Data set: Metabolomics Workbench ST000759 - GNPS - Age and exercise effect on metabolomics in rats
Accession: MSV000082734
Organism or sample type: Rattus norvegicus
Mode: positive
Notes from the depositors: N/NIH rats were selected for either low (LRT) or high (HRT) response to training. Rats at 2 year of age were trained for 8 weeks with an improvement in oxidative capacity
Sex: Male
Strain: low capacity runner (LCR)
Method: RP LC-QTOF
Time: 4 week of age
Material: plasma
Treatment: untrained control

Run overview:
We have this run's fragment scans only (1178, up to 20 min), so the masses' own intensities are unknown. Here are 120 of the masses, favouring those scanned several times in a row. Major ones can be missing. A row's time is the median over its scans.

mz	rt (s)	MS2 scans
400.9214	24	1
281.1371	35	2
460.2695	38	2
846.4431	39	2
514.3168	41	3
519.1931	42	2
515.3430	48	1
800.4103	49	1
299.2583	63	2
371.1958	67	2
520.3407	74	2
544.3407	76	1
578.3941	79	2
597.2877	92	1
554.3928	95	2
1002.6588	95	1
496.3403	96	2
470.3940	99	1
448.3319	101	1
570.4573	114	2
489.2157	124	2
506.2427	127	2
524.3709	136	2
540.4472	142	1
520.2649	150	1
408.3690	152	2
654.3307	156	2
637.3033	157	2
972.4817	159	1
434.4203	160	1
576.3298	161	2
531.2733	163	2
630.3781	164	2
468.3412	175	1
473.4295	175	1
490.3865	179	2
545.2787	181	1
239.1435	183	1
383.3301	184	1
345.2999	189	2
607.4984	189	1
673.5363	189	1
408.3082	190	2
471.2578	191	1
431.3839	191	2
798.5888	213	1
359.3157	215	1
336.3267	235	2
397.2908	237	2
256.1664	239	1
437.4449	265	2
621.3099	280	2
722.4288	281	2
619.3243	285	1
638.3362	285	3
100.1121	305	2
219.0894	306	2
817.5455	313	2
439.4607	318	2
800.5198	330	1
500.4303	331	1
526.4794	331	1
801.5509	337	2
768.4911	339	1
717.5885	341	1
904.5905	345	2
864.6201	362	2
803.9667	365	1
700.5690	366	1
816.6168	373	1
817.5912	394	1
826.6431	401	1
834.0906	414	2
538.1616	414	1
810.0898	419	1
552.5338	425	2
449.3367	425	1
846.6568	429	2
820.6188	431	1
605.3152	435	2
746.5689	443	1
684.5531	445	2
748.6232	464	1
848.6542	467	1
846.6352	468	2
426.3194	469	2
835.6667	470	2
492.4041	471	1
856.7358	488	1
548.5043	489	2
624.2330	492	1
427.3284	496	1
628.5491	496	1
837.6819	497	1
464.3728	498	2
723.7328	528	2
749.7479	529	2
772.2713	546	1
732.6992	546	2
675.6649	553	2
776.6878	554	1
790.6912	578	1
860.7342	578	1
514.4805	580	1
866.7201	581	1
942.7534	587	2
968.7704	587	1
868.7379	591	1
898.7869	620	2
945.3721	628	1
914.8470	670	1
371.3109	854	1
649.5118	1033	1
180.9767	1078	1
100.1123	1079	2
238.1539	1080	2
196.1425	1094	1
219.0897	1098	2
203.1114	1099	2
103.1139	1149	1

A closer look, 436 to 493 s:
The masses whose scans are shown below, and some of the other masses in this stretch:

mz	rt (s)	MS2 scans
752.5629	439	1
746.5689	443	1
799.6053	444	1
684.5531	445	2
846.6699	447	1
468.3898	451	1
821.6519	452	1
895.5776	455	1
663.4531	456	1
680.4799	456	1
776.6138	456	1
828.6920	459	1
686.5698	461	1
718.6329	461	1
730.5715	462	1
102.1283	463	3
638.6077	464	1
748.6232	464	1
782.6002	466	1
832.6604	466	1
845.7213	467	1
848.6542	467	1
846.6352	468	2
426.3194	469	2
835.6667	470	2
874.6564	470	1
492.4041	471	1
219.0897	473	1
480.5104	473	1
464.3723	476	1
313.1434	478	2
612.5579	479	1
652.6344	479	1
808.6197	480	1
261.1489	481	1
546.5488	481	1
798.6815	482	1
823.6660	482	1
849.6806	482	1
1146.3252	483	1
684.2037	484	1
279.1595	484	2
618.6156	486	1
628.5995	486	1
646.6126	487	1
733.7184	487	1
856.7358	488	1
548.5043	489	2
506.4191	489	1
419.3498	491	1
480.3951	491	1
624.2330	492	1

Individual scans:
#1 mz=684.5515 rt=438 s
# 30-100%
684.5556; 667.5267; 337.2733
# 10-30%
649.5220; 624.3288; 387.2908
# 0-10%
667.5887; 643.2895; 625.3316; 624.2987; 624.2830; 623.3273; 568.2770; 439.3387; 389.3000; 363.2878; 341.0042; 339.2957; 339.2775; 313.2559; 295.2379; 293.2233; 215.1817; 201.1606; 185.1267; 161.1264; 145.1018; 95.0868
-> Best ion formula, uncertain: C43H74NO5+.

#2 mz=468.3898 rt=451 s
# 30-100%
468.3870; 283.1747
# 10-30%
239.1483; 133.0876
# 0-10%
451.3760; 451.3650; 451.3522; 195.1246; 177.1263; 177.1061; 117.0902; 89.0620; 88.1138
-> Assigned product ions: 451.3650 C24H51O7+, 283.1747 C12H27O7+, 239.1483 C10H23O6+. Ion formula C24H54NO7+; adduct and structure open.

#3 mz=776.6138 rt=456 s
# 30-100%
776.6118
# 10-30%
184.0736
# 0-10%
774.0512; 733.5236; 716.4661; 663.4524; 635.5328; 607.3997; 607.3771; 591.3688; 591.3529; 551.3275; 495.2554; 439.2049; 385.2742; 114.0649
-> PC 35:0, C43H86NO8P, [M+H]+; phosphatidylcholine by its class-specific fragments. Only the total of carbons and double bonds is known.

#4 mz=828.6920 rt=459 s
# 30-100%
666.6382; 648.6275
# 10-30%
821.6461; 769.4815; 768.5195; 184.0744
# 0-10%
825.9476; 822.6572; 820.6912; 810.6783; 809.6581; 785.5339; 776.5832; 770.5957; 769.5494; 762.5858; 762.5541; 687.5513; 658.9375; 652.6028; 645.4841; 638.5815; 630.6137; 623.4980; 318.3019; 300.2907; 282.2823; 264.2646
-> [M+H-H2O]+ of HexCer 42:0;O4, C48H95NO10.

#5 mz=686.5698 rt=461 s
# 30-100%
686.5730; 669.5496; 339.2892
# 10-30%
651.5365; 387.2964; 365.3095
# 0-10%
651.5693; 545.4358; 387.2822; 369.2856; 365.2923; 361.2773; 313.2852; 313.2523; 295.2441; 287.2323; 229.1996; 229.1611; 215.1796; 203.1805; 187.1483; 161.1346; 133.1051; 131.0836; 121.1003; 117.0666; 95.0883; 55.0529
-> Ion formula C43H76NO5+; adduct and structure open.

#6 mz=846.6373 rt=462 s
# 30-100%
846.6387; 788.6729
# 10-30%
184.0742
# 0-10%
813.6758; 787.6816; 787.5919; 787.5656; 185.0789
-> Best ion formula, uncertain: C48H90NNaO7P+. Another ion of the same compound would help confirm this.

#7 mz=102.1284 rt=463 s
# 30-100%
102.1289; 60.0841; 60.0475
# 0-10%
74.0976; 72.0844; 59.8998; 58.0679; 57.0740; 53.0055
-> Best ion formula, uncertain: C6H16N+.

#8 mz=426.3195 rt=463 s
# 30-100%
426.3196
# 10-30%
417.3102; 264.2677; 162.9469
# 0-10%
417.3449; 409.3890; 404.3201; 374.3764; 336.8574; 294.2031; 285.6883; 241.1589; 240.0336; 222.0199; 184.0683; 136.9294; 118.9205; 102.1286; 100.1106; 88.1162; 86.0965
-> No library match. No confident formula. Losses from the precursor: C6H10O5 to 264.2677. Low-mass fragments fit 86.0965 C5H12N+.

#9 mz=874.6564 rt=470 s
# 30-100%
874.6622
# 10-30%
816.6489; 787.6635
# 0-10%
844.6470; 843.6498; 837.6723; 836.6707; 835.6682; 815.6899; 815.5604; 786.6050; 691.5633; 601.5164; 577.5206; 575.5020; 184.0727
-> Best ion formula, uncertain: C50H92NNaO7P+. What was isolated is the M+2 isotope of that ion.

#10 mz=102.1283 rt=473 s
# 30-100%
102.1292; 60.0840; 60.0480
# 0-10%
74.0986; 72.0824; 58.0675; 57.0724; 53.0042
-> Best ion formula, uncertain: C6H16N+.

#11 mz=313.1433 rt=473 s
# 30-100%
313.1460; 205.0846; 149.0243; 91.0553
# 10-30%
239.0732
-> Fragment formulas: 149.0243 C8H5O3+, 91.0553 C7H7+. [M+H]+ of C19H20O4; probably Benzyl butyl phthalate, CCCCOC(=O)c1ccccc1C(=O)OCc1ccccc1 or a near isomer. Class: Benzene and substituted derivatives.
Candidates for C19H20O4 [M+H]+, with the chance of each:
  Benzyl butyl phthalate, CCCCOC(=O)c1ccccc1C(=O)OCc1ccccc1: 0.45
  something else: 0.55

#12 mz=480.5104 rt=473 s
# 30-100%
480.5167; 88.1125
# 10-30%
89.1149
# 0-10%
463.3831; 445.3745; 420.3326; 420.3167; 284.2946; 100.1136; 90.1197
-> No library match. Candidate ion formulas, none certain: C32H66NO+ 0.50. Low-mass fragments fit 88.1125 C5H14N+.

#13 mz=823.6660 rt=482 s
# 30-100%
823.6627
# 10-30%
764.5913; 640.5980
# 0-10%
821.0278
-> [M+Na]+ of SM 41:1;O2, C46H93N2O6P.

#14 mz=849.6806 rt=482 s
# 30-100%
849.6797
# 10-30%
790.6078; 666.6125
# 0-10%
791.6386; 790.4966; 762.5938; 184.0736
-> [M+Na]+ of SM 43:2;O2, C48H95N2O6P.

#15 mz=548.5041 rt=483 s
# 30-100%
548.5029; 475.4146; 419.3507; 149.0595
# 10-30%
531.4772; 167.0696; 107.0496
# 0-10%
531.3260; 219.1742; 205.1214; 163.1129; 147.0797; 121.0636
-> [M+NH4]+ of C35H62O3; probably Irganox 1076, CCCCCCCCCCCCCCCCCCOC(=O)CCc1cc(C(C)(C)C)c(O)c(C(C)(C)C)c1 or a near isomer.
Candidates for C35H62O3 [M+NH4]+, with the chance of each:
  Irganox 1076, CCCCCCCCCCCCCCCCCCOC(=O)CCc1cc(C(C)(C)C)c(O)c(C(C)(C)C)c1: 0.39
  octadecyl 3-(2,3-ditert-butyl-4-hydroxyphenyl)propanoate, CCCCCCCCCCCCCCCCCCOC(=O)CCc1ccc(O)c(C(C)(C)C)c1C(C)(C)C: 0.03
  something else: 0.58

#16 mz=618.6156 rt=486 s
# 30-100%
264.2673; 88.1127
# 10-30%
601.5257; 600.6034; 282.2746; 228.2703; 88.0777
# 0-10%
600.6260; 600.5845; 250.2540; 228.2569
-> Best ion formula, uncertain: C41H80NO2+.

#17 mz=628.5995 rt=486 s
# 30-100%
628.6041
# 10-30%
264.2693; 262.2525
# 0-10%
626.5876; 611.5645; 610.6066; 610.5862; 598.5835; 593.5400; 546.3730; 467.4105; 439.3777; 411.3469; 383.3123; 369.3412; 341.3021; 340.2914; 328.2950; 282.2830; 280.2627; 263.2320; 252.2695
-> Ion formula C42H78NO2+; adduct and structure open.

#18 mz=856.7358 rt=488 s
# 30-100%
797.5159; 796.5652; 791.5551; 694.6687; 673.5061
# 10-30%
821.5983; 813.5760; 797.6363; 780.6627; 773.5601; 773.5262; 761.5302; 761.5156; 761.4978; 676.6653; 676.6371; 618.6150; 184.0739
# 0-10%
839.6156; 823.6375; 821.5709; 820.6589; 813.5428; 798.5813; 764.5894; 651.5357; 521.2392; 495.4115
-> Assigned ions: 694.6687 C44H88NO4+, 676.6653 C44H86NO3+, 676.6371 C47H82NO+, 618.6150 C41H80NO2+. Best ion formula, uncertain: C54H98NO6+.

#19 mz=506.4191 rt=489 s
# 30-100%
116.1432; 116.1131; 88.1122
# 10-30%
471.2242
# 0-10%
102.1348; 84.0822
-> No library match. No confident formula. Low-mass fragments fit 116.1432 C7H18N+, 88.1122 C5H14N+.

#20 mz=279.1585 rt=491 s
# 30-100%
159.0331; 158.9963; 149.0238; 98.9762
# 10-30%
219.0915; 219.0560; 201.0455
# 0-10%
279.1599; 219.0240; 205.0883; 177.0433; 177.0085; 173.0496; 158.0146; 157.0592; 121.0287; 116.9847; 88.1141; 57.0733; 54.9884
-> Probably not a sample metabolite as such: calcium adduct ion, CaC10H27N2O4+.

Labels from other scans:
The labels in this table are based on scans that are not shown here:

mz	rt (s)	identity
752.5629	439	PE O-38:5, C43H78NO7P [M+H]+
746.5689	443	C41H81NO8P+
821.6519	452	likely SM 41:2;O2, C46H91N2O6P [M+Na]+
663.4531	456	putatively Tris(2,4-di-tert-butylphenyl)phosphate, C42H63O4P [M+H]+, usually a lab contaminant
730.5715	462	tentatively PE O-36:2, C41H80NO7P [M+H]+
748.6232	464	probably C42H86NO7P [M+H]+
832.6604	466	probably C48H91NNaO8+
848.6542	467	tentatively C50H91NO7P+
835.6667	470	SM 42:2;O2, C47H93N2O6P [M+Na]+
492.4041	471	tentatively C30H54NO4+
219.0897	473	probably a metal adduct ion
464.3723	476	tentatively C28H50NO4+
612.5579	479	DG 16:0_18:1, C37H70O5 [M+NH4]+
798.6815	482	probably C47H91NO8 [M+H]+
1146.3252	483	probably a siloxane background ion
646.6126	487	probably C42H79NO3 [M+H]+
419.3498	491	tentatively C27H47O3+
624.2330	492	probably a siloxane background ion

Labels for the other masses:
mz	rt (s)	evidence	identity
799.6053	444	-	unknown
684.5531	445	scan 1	tentatively C43H74NO5+
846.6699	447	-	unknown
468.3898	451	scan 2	C24H54NO7+
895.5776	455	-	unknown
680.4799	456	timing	probably [M+NH4]+ of the molecule that gives 663.4531 (putatively Tris(2,4-di-tert-butylphenyl)phosphate), usually a lab contaminant
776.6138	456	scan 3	PC 35:0, C43H86NO8P [M+H]+
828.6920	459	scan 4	HexCer 42:0;O4, C48H95NO10 [M+H-H2O]+
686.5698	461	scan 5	C43H76NO5+
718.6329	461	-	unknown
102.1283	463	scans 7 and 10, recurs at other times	tentatively C6H16N+ (perhaps background, or a peak's tail)
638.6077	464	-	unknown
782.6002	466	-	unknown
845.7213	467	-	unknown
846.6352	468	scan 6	tentatively C48H90NNaO7P+
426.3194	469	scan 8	unknown
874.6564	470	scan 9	perhaps an isotope peak of C50H92NNaO7P+
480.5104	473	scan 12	unknown
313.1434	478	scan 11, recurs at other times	likely Benzyl butyl phthalate or an isomer, C19H20O4 [M+H]+, usually a lab contaminant (perhaps background, or a peak's tail)
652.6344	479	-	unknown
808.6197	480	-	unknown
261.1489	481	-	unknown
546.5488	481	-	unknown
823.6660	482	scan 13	SM 41:1;O2, C46H93N2O6P [M+Na]+
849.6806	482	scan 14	SM 43:2;O2, C48H95N2O6P [M+Na]+
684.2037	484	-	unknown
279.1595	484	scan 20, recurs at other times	probably a calcium adduct ion (perhaps background, or a peak's tail)
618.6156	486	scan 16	tentatively C41H80NO2+
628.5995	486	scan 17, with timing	probably [M+H-H2O]+ of the molecule that gives 646.6126 (C42H79NO3)
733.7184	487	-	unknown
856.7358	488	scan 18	tentatively C54H98NO6+
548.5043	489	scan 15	likely Irganox 1076 or an isomer, C35H62O3 [M+NH4]+, usually a lab contaminant
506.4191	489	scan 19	unknown
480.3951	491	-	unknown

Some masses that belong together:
- At 456 s, 2 masses probably come from one molecule, putatively Tris(2,4-di-tert-butylphenyl)phosphate (C42H63O4P), usually a lab contaminant: 663.4531 [M+H]+ and 680.4799 [M+NH4]+.
- At 487 s, 2 masses probably come from one molecule, C42H79NO3: 646.6126 [M+H]+ and 628.5995 [M+H-H2O]+.